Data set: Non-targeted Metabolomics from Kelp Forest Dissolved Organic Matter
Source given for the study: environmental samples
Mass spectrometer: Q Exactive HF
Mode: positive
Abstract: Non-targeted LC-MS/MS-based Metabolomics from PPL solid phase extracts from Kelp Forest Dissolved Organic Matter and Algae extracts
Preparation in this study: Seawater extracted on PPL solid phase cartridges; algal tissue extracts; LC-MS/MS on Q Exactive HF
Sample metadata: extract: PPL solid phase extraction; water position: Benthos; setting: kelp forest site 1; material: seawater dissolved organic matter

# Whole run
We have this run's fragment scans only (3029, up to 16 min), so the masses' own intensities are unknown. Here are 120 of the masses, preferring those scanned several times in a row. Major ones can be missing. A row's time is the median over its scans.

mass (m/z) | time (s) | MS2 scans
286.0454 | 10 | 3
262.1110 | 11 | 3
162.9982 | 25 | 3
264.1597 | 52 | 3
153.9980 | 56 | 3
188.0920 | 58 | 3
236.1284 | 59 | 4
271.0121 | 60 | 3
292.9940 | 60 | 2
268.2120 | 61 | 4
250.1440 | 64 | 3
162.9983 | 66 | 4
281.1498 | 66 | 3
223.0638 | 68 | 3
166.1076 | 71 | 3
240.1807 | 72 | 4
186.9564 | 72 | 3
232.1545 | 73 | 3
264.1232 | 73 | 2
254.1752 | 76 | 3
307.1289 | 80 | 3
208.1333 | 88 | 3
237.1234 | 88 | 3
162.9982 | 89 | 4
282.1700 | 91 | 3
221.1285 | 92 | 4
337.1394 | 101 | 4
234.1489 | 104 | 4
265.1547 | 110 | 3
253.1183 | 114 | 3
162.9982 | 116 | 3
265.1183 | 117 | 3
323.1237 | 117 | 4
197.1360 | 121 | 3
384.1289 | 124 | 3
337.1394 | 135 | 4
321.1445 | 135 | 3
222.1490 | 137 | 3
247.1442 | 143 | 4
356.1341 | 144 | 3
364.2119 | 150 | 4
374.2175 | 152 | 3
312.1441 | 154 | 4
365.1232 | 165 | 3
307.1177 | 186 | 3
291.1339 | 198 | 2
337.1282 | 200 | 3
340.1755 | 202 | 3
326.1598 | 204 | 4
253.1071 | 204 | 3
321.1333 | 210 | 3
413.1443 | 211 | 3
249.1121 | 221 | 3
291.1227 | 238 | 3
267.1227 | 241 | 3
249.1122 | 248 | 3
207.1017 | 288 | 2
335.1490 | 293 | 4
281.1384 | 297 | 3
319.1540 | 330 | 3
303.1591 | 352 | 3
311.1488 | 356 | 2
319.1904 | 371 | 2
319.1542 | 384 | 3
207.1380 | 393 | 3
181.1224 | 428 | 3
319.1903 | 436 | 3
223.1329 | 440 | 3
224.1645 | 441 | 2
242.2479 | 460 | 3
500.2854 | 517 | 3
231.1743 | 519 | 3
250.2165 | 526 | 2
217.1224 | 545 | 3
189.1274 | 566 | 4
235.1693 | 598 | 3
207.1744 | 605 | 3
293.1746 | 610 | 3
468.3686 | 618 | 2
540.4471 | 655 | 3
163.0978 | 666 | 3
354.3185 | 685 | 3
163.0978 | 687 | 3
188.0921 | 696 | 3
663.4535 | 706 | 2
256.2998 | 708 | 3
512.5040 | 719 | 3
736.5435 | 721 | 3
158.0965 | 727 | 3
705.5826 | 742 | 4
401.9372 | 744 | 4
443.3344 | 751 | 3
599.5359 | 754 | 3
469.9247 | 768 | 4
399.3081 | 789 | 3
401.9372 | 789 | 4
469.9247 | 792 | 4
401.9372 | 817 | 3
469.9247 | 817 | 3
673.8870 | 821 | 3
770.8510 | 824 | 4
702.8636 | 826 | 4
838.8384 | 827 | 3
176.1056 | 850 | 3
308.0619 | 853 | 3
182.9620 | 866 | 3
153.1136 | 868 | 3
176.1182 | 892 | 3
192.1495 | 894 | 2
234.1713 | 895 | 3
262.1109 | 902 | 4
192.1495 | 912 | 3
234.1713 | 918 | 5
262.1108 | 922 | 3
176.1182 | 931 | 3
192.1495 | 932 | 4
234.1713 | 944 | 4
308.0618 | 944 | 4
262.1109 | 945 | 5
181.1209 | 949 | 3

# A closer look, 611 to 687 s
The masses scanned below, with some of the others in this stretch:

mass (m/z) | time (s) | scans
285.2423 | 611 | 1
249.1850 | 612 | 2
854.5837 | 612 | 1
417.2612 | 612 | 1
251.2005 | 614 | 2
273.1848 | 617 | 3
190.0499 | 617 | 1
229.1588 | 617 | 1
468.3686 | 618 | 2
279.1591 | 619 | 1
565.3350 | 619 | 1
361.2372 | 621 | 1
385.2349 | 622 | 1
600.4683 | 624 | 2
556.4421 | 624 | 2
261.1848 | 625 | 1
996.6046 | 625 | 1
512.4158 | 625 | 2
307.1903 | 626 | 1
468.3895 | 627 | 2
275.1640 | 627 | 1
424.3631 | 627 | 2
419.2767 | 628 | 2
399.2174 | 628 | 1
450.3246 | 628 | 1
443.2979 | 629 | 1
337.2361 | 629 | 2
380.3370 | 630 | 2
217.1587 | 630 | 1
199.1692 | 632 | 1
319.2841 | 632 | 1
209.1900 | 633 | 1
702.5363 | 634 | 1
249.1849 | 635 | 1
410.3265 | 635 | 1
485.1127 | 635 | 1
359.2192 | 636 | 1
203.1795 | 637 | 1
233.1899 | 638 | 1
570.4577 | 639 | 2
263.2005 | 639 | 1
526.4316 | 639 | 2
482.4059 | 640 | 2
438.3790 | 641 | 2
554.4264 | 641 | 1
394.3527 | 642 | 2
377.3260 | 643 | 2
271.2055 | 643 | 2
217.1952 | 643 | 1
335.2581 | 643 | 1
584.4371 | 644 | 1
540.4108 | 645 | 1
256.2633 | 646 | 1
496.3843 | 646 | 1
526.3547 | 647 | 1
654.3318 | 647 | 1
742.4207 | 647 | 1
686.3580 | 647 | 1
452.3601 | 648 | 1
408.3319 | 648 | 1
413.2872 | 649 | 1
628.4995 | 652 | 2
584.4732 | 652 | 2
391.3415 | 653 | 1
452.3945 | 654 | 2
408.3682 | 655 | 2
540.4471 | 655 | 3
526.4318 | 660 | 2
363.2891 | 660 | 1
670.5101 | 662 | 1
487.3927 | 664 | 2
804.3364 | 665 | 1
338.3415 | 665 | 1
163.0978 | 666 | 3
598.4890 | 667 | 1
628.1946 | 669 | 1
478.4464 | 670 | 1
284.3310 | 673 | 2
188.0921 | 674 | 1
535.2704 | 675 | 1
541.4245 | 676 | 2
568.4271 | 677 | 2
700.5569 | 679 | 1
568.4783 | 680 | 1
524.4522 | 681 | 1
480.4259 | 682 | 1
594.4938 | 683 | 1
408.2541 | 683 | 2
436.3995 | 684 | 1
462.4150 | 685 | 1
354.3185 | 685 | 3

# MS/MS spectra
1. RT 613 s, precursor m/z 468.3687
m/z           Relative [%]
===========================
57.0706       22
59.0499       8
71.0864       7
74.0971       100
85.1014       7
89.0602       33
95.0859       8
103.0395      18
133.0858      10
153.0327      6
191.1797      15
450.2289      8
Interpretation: Ranked ion formulas (unconfirmed): C27H50NO5+, score 0.87. If C27H50NO5+: fragment formulas: 191.1797 C14H23+, 103.0395 C4H7O3+, 95.0859 C7H11+, 85.1014 C6H13+, 74.0971 C4H12N+, 71.0864 C5H11+, 59.0499 C3H7O+, 57.0706 C4H9+.

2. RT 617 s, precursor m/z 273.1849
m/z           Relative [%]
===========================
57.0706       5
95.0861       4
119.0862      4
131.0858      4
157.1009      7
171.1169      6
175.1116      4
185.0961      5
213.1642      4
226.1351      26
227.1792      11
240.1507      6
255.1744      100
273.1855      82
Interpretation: Tentatively Galaxolidone, CC1COC(=O)c2cc3c(cc21)C(C)(C)C(C)C3(C)C (C18H24O2, [M+H]+). Confidence 0.50.
Peak assignments: 57.0706 C4H9+; 131.0858 C10H11+; 157.1009 C12H13+; 171.1169 C13H15+; 175.1116 C12H15O+ (loss of C6H10O); 185.0961 C13H13O+ (loss of C5H12O); 213.1642 C16H21+ (loss of C2H4O2); 226.1351 C16H18O+•; 227.1792 C17H23+ (loss of CH2O2); 255.1744 C18H23O+ (loss of H2O); 273.1855 precursor
Ranked candidates for C18H24O2 [M+H]+: Galaxolidone, CC1COC(=O)c2cc3c(cc21)C(C)(C)C(C)C3(C)C 0.50; CC1OC(=O)c2cc3c(cc21)C(C)(C)C(C)CC3(C)C 0.03; not listed 0.47

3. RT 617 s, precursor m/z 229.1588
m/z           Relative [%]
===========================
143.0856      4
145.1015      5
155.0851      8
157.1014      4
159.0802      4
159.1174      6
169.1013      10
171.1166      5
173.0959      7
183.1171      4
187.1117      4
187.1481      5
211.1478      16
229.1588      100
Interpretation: Ion formula C16H21O+; adduct and structure open. Confidence 1.00.
Peak assignments: 143.0856 C11H11+ (loss of C5H10O); 145.1015 C11H13+ (loss of C5H8O); 155.0851 C12H11+ (loss of C4H10O); 157.1014 C12H13+ (loss of C4H8O); 159.0802 C11H11O+ (loss of C5H10); 159.1174 C12H15+ (loss of C4H6O); 169.1013 C13H13+ (loss of C3H8O); 171.1166 C13H15+ (loss of C3H6O); 173.0959 C12H13O+ (loss of C4H8); 183.1171 C14H15+ (loss of C2H6O); 187.1117 C13H15O+ (loss of C3H6); 187.1481 C14H19+ (loss of C2H2O); 211.1478 C16H19+ (loss of H2O); 229.1588 precursor

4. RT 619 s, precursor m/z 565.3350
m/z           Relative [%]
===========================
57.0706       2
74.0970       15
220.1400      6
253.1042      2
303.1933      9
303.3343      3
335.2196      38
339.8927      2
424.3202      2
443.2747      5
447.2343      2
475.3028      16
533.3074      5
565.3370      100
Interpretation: C29H50NaO9+; most likely C29H50O9 as [M+Na]+. No structure assigned. Confidence 0.93.
Peak assignments: 57.0706 C4H9+; 303.1933 C17H28NaO3+; 335.2196 C18H32NaO4+; 475.3028 C26H44NaO6+ (loss of C3H6O3); 565.3370 precursor

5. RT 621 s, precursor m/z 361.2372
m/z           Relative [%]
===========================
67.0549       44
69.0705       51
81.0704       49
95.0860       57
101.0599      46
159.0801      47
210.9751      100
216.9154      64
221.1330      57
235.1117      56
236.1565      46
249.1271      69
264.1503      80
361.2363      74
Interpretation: Ion formula C22H33O4+; adduct and structure open. Confidence 0.91.
Peak assignments: 67.0549 C5H7+; 69.0705 C5H9+; 81.0704 C6H9+; 95.0860 C7H11+; 101.0599 C5H9O2+; 159.0801 C11H11O+; 361.2363 precursor

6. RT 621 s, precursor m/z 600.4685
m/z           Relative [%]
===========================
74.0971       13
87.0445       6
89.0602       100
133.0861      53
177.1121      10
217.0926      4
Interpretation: [M+NH4]+ of C30H62O10; probably Polidocanol, CCCCCCCCCCCCOCCOCCOCCOCCOCCOCCOCCOCCOCCO or a near isomer. Confidence 0.88.
Peak assignments: 87.0445 C4H7O2+; 89.0602 C4H9O2+; 133.0861 C6H13O3+; 177.1121 C8H17O4+

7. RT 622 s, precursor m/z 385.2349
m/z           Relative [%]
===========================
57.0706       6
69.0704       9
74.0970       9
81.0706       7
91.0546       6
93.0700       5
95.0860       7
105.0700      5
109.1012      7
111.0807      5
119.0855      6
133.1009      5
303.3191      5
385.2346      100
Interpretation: Best ion formula, uncertain: C22H34NaO4+. Confidence 0.81.
Peak assignments: 57.0706 C4H9+; 69.0704 C5H9+; 81.0706 C6H9+; 91.0546 C7H7+; 93.0700 C7H9+; 95.0860 C7H11+; 105.0700 C8H9+; 109.1012 C8H13+; 111.0807 C7H11O+; 119.0855 C9H11+; 133.1009 C10H13+; 385.2346 precursor

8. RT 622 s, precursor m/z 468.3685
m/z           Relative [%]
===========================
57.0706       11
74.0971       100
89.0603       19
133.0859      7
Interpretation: Level 4: C27H50NO5+.
Peak assignments: 57.0706 C4H9+; 74.0971 C4H12N+

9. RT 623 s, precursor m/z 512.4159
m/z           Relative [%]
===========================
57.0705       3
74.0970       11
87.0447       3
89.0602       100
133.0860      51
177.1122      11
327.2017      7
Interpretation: C26H58NO8+; most likely C26H54O8 as [M+NH4]+. No structure assigned. Confidence 0.95. Likely class: Organooxygen compounds.
Peak assignments: 89.0602 C4H9O2+; 133.0860 C6H13O3+; 177.1122 C8H17O4+; 327.2017 C14H31O8+

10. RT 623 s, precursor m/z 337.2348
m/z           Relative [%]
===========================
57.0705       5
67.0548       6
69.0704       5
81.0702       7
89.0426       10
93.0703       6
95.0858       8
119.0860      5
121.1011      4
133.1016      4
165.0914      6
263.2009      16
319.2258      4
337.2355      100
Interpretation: Best ion formula, uncertain: C18H34NaO4+. This ion alone may not settle the call. Confidence 0.84.
Peak assignments: 57.0705 C4H9+; 67.0548 C5H7+; 69.0704 C5H9+; 81.0702 C6H9+; 93.0703 C7H9+; 95.0858 C7H11+; 119.0860 C9H11+; 121.1011 C9H13+; 133.1016 C10H13+; 165.0914 C10H13O2+; 263.2009 C17H27O2+; 319.2258 C18H32NaO3+ (loss of H2O); 337.2355 precursor

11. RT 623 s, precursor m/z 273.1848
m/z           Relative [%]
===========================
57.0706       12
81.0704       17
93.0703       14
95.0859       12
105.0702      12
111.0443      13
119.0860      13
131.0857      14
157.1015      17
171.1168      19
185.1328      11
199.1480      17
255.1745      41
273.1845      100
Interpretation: Ion formula C18H25O2+; adduct and structure open. Confidence 0.98.
Peak assignments: 57.0706 C4H9+; 81.0704 C6H9+; 93.0703 C7H9+; 95.0859 C7H11+; 105.0702 C8H9+; 111.0443 C6H7O2+; 119.0860 C9H11+; 131.0857 C10H11+; 157.1015 C12H13+; 171.1168 C13H15+; 185.1328 C14H17+ (loss of C4H8O2); 199.1480 C15H19+ (loss of C3H6O2); 255.1745 C18H23O+ (loss of H2O); 273.1845 precursor

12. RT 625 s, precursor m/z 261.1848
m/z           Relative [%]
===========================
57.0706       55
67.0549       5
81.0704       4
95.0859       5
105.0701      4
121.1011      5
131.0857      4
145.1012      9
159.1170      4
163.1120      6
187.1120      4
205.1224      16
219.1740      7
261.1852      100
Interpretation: C17H25O2+; most likely C17H24O2 as [M+H]+. No structure assigned. Confidence 0.90.
Peak assignments: 57.0706 C4H9+; 67.0549 C5H7+; 81.0704 C6H9+; 95.0859 C7H11+; 105.0701 C8H9+; 121.1011 C9H13+; 131.0857 C10H11+; 145.1012 C11H13+; 159.1170 C12H15+; 163.1120 C11H15O+ (loss of C6H10O); 187.1120 C13H15O+ (loss of C4H10O); 205.1224 C13H17O2+ (loss of C4H8); 219.1740 C15H23O+ (loss of C2H2O); 261.1852 precursor

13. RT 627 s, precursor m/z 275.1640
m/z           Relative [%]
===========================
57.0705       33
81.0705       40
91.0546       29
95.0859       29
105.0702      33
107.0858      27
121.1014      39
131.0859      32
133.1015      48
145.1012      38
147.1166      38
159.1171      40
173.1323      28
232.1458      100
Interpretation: Ion formula C17H23O3+; adduct and structure open. Confidence 0.95.
Peak assignments: 57.0705 C4H9+; 81.0705 C6H9+; 91.0546 C7H7+; 95.0859 C7H11+; 105.0702 C8H9+; 107.0858 C8H11+; 121.1014 C9H13+; 131.0859 C10H11+; 133.1015 C10H13+; 145.1012 C11H13+; 147.1166 C11H15+; 159.1171 C12H15+; 173.1323 C13H17+; 232.1458 C15H20O2+•

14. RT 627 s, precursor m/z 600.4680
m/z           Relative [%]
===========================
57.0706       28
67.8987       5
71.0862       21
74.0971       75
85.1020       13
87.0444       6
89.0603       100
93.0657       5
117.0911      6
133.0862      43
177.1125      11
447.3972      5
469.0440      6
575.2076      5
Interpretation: Ion formula C30H66NO10+; adduct and structure open. Confidence 1.00.
Peak assignments: 57.0706 C4H9+; 71.0862 C5H11+; 85.1020 C6H13+; 87.0444 C4H7O2+; 89.0603 C4H9O2+; 117.0911 C6H13O2+; 133.0862 C6H13O3+; 177.1125 C8H17O4+

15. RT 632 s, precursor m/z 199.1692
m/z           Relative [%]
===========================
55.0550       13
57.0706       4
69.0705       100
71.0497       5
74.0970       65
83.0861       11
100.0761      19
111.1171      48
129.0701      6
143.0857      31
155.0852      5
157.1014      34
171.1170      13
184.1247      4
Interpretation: Ion formula C12H23O2+; adduct and structure open. Confidence 0.98.
Peak assignments: 55.0550 C4H7+; 69.0705 C5H9+; 71.0497 C4H7O+; 83.0861 C6H11+; 111.1171 C8H15+ (loss of C4H8O2)
Ranked candidates: CC(C)C(=O)OCC(C)(C)C(O)C(C)C as [M+H-H2O]+ 0.12; [(E)-6-methylhept-4-enyl] 2-methylpropanoate, CC(C)C=CCCCOC(=O)C(C)C as [M+H]+ 0.03; not listed 0.85

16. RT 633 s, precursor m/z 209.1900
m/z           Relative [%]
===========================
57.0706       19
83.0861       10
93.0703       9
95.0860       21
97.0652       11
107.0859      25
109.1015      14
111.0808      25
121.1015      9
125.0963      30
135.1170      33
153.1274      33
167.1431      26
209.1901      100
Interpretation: Ion formula C14H25O+; adduct and structure open. Confidence 1.00.
Peak assignments: 57.0706 C4H9+; 83.0861 C6H11+; 93.0703 C7H9+; 95.0860 C7H11+; 97.0652 C6H9O+; 107.0859 C8H11+; 109.1015 C8H13+; 111.0808 C7H11O+ (loss of C7H14); 121.1015 C9H13+ (loss of C5H12O); 125.0963 C8H13O+ (loss of C6H12); 135.1170 C10H15+ (loss of C4H10O); 153.1274 C10H17O+ (loss of C4H8); 167.1431 C11H19O+ (loss of C3H6); 209.1901 precursor

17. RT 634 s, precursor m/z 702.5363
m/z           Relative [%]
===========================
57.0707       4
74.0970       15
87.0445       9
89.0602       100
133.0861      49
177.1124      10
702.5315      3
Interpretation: C35H76NO12+; most likely C35H72O12 as [M+NH4]+. No structure assigned. Confidence 0.91. Likely class: Organooxygen compounds.
Peak assignments: 87.0445 C4H7O2+; 89.0602 C4H9O2+; 133.0861 C6H13O3+; 177.1124 C8H17O4+; 702.5315 precursor

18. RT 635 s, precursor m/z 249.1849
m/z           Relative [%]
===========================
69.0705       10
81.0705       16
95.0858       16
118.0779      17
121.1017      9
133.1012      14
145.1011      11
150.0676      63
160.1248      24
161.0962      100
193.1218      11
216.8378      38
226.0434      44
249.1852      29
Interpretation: Ion formula C16H25O2+; adduct and structure open. Confidence 1.00.
Peak assignments: 69.0705 C5H9+; 81.0705 C6H9+; 95.0858 C7H11+; 118.0779 C9H10+•; 121.1017 C9H13+; 133.1012 C10H13+; 145.1011 C11H13+; 150.0676 C9H10O2+•; 160.1248 C12H16+•; 161.0962 C11H13O+ (loss of C5H12O); 193.1218 C12H17O2+ (loss of C4H8); 249.1852 precursor

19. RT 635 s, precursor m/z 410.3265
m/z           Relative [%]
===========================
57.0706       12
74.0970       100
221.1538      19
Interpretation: Ion formula C24H44NO4+; adduct and structure open. Confidence 0.99.
Peak assignments: 57.0706 C4H9+; 74.0970 C4H12N+; 221.1538 C14H21O2+

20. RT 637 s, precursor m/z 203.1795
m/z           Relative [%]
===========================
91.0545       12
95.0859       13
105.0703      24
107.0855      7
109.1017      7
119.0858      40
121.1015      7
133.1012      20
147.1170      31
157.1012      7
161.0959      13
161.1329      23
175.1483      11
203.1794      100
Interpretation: Ion formula C15H23+; adduct and structure open. Confidence 1.00.
Peak assignments: 91.0545 C7H7+; 95.0859 C7H11+; 105.0703 C8H9+ (loss of C7H14); 107.0855 C8H11+ (loss of C7H12); 109.1017 C8H13+ (loss of C7H10); 119.0858 C9H11+ (loss of C6H12); 121.1015 C9H13+ (loss of C6H10); 133.1012 C10H13+ (loss of C5H10); 147.1170 C11H15+ (loss of C4H8); 161.1329 C12H17+ (loss of C3H6); 175.1483 C13H19+ (loss of C2H4); 203.1794 precursor

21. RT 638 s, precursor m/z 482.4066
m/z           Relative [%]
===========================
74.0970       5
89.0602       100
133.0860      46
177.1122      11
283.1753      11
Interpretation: C25H56NO7+; most likely C25H52O7 as [M+NH4]+. No structure assigned. Confidence 0.93.
Peak assignments: 283.1753 C12H27O7+
Ranked candidates for C25H52O7 [M+NH4]+: CCCCCCCCCCCCCOCCOCCOCCOCCOCCOCCO 0.21; CCCCCCCCCCCC(C)OCCOCCOCCOCCOCCOCCO (in silico) 0.12; CC(C)CCCCCCCCCCOCCOCCOCCOCCOCCOCCO 0.03; not listed 0.64

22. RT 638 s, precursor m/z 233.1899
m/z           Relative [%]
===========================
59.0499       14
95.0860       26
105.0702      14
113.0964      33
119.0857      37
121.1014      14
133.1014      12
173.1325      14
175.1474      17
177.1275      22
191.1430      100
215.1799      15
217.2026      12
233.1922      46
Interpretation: Ion formula C16H25O+; adduct and structure open. Confidence 1.00.
Peak assignments: 59.0499 C3H7O+; 95.0860 C7H11+; 105.0702 C8H9+; 113.0964 C7H13O+; 119.0857 C9H11+; 121.1014 C9H13+; 133.1014 C10H13+; 173.1325 C13H17+ (loss of C3H8O); 177.1275 C12H17O+ (loss of C4H8); 191.1430 C13H19O+ (loss of C3H6); 215.1799 C16H23+ (loss of H2O); 233.1922 precursor

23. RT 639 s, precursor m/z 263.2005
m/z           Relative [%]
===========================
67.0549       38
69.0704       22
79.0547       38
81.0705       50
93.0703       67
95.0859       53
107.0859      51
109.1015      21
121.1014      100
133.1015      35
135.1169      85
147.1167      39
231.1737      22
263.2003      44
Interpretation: Ion formula C17H27O2+; adduct and structure open. Confidence 1.00.
Peak assignments: 67.0549 C5H7+; 69.0704 C5H9+; 79.0547 C6H7+; 81.0705 C6H9+; 93.0703 C7H9+; 95.0859 C7H11+; 107.0859 C8H11+; 109.1015 C8H13+; 121.1014 C9H13+; 133.1015 C10H13+; 135.1169 C10H15+; 147.1167 C11H15+; 263.2003 precursor

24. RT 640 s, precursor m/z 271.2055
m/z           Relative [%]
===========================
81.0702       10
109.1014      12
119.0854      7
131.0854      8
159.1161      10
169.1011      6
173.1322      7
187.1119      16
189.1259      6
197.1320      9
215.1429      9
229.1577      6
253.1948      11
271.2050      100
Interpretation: Ion formula C19H27O+; adduct and structure open. Confidence 1.00.
Peak assignments: 81.0702 C6H9+; 109.1014 C8H13+; 119.0854 C9H11+; 131.0854 C10H11+; 169.1011 C13H13+; 173.1322 C13H17+ (loss of C6H10O); 187.1119 C13H15O+ (loss of C6H12); 197.1320 C15H17+ (loss of C4H10O); 215.1429 C15H19O+ (loss of C4H8); 253.1948 C19H25+ (loss of H2O); 271.2050 precursor

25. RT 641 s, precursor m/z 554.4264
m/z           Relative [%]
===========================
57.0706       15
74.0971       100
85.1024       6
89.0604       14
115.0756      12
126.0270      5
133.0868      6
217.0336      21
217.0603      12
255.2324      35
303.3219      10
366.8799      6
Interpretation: Ion formula C28H60NO9+; adduct and structure open. Confidence 0.98.
Peak assignments: 57.0706 C4H9+; 85.1024 C6H13+; 89.0604 C4H9O2+; 115.0756 C6H11O2+; 133.0868 C6H13O3+; 255.2324 C16H31O2+

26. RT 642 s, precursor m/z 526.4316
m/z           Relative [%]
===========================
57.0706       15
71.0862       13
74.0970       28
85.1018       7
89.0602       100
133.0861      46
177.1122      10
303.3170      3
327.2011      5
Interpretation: Ion formula C27H60NO8+; adduct and structure open. Confidence 1.00.
Peak assignments: 57.0706 C4H9+; 71.0862 C5H11+; 85.1018 C6H13+

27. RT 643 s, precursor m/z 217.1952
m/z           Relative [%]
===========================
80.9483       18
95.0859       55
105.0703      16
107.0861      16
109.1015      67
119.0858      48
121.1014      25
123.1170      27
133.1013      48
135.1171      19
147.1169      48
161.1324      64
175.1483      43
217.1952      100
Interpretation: Ion formula C16H25+; adduct and structure open. Confidence 1.00.
Peak assignments: 95.0859 C7H11+; 105.0703 C8H9+; 107.0861 C8H11+; 109.1015 C8H13+; 119.0858 C9H11+ (loss of C7H14); 121.1014 C9H13+ (loss of C7H12); 123.1170 C9H15+ (loss of C7H10); 133.1013 C10H13+ (loss of C6H12); 135.1171 C10H15+ (loss of C6H10); 147.1169 C11H15+ (loss of C5H10); 161.1324 C12H17+ (loss of C4H8); 175.1483 C13H19+ (loss of C3H6); 217.1952 precursor

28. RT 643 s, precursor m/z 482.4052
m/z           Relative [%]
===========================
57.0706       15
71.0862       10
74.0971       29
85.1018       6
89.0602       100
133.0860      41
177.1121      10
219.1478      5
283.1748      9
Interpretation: Ion formula C25H56NO7+; adduct and structure open. Confidence 0.95.
Peak assignments: 57.0706 C4H9+; 71.0862 C5H11+; 85.1018 C6H13+; 283.1748 C12H27O7+

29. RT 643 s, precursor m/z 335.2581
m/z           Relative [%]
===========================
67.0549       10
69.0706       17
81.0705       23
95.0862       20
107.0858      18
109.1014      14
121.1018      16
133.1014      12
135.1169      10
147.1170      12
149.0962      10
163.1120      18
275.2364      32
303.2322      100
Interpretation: Ion formula C21H35O3+; adduct and structure open. Confidence 1.00.
Peak assignments: 67.0549 C5H7+; 69.0706 C5H9+; 81.0705 C6H9+; 95.0862 C7H11+; 107.0858 C8H11+; 109.1014 C8H13+; 121.1018 C9H13+; 133.1014 C10H13+; 135.1169 C10H15+; 147.1170 C11H15+; 149.0962 C10H13O+; 163.1120 C11H15O+; 303.2322 C20H31O2+ (loss of CH4O)

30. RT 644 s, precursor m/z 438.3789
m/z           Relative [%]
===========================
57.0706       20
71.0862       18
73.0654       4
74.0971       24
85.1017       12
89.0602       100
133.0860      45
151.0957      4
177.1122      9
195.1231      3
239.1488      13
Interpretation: Ion formula C23H52NO6+; adduct and structure open. Confidence 0.97. Likely class: Organooxygen compounds.
Peak assignments: 57.0706 C4H9+; 71.0862 C5H11+; 73.0654 C4H9O+; 85.1017 C6H13+; 239.1488 C10H23O6+

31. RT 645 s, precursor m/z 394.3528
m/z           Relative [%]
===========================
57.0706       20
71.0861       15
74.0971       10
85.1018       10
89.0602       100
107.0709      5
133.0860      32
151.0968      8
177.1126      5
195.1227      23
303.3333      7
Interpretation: C21H48NO5+; most likely C21H44O5 as [M+NH4]+. No structure assigned. Confidence 0.96.
Peak assignments: 57.0706 C4H9+; 71.0861 C5H11+; 85.1018 C6H13+; 107.0709 C4H11O3+; 151.0968 C6H15O4+; 195.1227 C8H19O5+

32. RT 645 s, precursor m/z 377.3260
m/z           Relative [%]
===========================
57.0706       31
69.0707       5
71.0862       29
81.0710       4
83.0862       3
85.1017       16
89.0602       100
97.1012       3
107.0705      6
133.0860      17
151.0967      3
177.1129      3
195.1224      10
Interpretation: Elutes with scan 31, and the two masses fit one molecule, C21H44O5, as [M+NH4]+ there and [M+H]+ here. Tentatively 2-[2-[2-(2-tridecoxyethoxy)ethoxy]ethoxy]ethanol, CCCCCCCCCCCCCOCCOCCOCCOCCO or a related isomer (C21H44O5, [M+H]+). Confidence 0.58.
Peak assignments: 57.0706 C4H9+; 69.0707 C5H9+; 71.0862 C5H11+; 85.1017 C6H13+; 107.0705 C4H11O3+; 195.1224 C8H19O5+

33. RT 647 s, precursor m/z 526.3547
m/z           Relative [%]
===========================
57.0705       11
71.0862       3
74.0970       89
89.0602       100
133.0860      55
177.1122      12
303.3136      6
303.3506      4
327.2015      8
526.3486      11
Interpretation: Low-mass fragments fit 133.0860 C6H13O3+, 89.0602 C4H9O2+, 74.0970 C4H12N+. Often a marker: 133.0860 (polyethylene glycol unit), 89.0602 (polyethylene glycol unit); isomers are possible.

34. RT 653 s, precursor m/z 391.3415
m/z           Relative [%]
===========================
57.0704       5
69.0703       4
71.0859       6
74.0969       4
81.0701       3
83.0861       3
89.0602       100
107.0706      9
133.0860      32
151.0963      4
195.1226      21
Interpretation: [M+H]+ of C22H46O5; probably 2-[2-[2-(2-tetradecoxyethoxy)ethoxy]ethoxy]ethanol, CCCCCCCCCCCCCCOCCOCCOCCOCCO or a near isomer. Confidence 0.71.
Peak assignments: 57.0704 C4H9+; 71.0859 C5H11+; 107.0706 C4H11O3+; 195.1226 C8H19O5+

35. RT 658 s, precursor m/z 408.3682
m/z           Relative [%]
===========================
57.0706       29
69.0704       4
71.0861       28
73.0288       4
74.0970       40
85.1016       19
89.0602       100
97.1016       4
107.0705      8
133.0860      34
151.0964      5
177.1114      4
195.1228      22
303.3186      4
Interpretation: Comes out with scan 34, and the two masses fit one molecule, C22H46O5, as [M+H]+ there and [M+NH4]+ here. That would make the ion C22H50NO5+.
Peak assignments: 57.0706 C4H9+; 71.0861 C5H11+; 85.1016 C6H13+; 97.1016 C7H13+; 107.0705 C4H11O3+; 151.0964 C6H15O4+; 195.1228 C8H19O5+

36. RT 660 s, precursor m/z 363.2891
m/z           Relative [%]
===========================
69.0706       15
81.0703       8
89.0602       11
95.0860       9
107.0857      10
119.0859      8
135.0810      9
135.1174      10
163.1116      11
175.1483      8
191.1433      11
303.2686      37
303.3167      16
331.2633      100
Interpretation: Ion formula C23H39O3+; adduct and structure open. Confidence 0.97.
Peak assignments: 69.0706 C5H9+; 81.0703 C6H9+; 95.0860 C7H11+; 107.0857 C8H11+; 119.0859 C9H11+; 135.0810 C9H11O+; 135.1174 C10H15+; 163.1116 C11H15O+; 175.1483 C13H19+; 191.1433 C13H19O+; 303.2686 C21H35O+ (loss of C2H4O2); 331.2633 C22H35O2+ (loss of CH4O)

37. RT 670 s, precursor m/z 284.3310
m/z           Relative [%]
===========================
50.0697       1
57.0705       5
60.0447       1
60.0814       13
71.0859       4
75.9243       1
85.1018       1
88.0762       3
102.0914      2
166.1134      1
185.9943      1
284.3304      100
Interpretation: C19H42N+; most likely C19H42N as [M]+. No structure assigned. Confidence 0.96.
Peak assignments: 57.0705 C4H9+; 60.0814 C3H10N+; 71.0859 C5H11+; 85.1018 C6H13+; 284.3304 precursor
Ranked candidates for C19H42N [M]+: cetrimonium, CCCCCCCCCCCCCCCC[N+](C)(C)C 0.12; not listed 0.88

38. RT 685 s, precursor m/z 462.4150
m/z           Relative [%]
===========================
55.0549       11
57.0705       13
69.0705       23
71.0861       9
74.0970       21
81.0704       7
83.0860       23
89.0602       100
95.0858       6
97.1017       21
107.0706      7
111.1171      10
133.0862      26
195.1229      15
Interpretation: Ion formula C26H56NO5+; adduct and structure open. Confidence 0.95.
Peak assignments: 55.0549 C4H7+; 57.0705 C4H9+; 69.0705 C5H9+; 71.0861 C5H11+; 81.0704 C6H9+; 83.0860 C6H11+; 95.0858 C7H11+; 97.1017 C7H13+; 107.0706 C4H11O3+; 111.1171 C8H15+; 195.1229 C8H19O5+

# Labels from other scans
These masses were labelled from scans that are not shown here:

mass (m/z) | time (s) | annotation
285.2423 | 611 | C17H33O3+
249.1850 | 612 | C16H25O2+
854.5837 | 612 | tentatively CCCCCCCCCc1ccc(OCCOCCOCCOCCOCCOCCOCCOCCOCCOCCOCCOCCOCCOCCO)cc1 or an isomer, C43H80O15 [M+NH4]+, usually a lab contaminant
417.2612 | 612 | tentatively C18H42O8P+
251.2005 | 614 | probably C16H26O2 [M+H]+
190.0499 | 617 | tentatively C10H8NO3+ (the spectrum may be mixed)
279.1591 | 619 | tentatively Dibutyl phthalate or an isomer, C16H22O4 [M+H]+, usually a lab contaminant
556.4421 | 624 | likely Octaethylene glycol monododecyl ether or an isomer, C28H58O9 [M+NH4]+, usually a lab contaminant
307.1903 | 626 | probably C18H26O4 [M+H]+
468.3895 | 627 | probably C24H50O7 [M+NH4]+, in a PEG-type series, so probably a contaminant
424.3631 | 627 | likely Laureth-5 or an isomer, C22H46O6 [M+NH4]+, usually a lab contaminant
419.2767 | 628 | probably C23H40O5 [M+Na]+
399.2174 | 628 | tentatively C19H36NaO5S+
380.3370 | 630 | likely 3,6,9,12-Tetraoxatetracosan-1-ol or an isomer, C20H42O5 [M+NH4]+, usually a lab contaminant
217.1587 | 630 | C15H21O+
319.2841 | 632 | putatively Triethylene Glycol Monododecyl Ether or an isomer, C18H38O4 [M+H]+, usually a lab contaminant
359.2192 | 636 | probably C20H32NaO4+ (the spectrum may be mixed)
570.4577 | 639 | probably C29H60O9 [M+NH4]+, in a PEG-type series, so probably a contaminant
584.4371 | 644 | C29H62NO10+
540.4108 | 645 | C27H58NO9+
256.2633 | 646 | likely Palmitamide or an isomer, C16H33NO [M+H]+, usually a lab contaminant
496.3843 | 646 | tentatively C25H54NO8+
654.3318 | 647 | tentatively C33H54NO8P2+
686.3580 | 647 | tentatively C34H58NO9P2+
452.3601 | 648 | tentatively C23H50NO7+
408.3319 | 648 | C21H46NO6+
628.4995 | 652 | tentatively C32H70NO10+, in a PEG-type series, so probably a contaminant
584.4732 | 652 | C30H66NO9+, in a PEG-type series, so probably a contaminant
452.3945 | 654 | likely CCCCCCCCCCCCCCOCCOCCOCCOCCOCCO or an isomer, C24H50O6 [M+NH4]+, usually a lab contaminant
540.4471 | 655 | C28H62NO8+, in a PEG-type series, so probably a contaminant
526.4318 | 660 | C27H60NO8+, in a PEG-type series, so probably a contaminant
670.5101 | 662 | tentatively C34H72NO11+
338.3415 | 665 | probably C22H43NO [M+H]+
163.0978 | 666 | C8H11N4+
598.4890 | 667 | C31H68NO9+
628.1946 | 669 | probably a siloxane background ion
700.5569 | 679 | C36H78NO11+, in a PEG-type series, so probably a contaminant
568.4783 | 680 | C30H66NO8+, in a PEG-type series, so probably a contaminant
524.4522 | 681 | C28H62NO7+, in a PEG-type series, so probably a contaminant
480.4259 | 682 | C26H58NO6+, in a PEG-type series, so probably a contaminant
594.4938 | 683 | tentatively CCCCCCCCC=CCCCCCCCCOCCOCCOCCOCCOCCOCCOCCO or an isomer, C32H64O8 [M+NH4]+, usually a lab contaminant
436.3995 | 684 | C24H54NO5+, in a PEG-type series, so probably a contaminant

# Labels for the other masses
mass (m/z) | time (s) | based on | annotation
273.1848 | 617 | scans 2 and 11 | tentatively Galaxolidone, C18H24O2 [M+H]+, usually a lab contaminant
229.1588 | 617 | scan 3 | C16H21O+
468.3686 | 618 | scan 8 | C27H50NO5+
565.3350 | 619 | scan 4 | probably C29H50O9 [M+Na]+
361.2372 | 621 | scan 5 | C22H33O4+
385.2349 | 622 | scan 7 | tentatively C22H34NaO4+
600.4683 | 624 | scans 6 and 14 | likely Polidocanol or an isomer, C30H62O10 [M+NH4]+, usually a lab contaminant
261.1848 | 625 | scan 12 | probably C17H24O2 [M+H]+
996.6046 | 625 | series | probably a PEG-type polymer or detergent, one of a series with steps of C2H4O
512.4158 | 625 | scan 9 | probably C26H54O8 [M+NH4]+, in a PEG-type series, so probably a contaminant
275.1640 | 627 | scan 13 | C17H23O3+
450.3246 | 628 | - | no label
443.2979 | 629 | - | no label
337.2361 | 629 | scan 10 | tentatively C18H34NaO4+
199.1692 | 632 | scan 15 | C12H23O2+
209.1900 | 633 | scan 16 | C14H25O+
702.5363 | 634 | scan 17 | probably C35H72O12 [M+NH4]+
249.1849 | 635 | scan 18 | C16H25O2+
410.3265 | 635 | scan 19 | C24H44NO4+
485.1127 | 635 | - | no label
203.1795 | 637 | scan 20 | C15H23+
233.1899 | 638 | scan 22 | C16H25O+
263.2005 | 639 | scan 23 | C17H27O2+
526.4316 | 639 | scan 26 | C27H60NO8+, in a PEG-type series, so probably a contaminant
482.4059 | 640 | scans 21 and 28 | probably C25H52O7 [M+NH4]+, in a PEG-type series, so probably a contaminant
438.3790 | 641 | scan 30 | C23H52NO6+, in a PEG-type series, so probably a contaminant
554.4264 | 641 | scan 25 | C28H60NO9+
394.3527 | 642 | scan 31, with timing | probably [M+NH4]+ of the molecule that gives 377.3260 (C21H44O5), usually a lab contaminant
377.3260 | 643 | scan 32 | tentatively 2-[2-[2-(2-tridecoxyethoxy)ethoxy]ethoxy]ethanol or an isomer, C21H44O5 [M+H]+, usually a lab contaminant
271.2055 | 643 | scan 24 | C19H27O+
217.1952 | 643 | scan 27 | C16H25+
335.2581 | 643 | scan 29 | C21H35O3+
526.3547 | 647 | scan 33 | no label
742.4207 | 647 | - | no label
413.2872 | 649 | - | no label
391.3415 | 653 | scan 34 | likely 2-[2-[2-(2-tetradecoxyethoxy)ethoxy]ethoxy]ethanol or an isomer, C22H46O5 [M+H]+, usually a lab contaminant
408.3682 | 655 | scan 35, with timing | probably [M+NH4]+ of the molecule that gives 391.3415 (C22H46O5), usually a lab contaminant
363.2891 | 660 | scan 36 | C23H39O3+
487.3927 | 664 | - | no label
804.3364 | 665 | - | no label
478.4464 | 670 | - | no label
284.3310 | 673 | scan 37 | probably C19H42N [M]+
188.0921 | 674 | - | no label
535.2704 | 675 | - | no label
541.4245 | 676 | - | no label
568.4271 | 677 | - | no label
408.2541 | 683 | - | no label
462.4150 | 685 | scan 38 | C26H56NO5+
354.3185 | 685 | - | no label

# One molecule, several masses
- At 643 s, 2 masses probably come from one molecule, tentatively 2-[2-[2-(2-tridecoxyethoxy)ethoxy]ethoxy]ethanol or an isomer (C21H44O5), usually a lab contaminant: 377.3260 [M+H]+ and 394.3527 [M+NH4]+.
- At 653 s, 2 masses probably come from one molecule, likely 2-[2-[2-(2-tetradecoxyethoxy)ethoxy]ethoxy]ethanol or an isomer (C22H46O5), usually a lab contaminant: 391.3415 [M+H]+ and 408.3682 [M+NH4]+.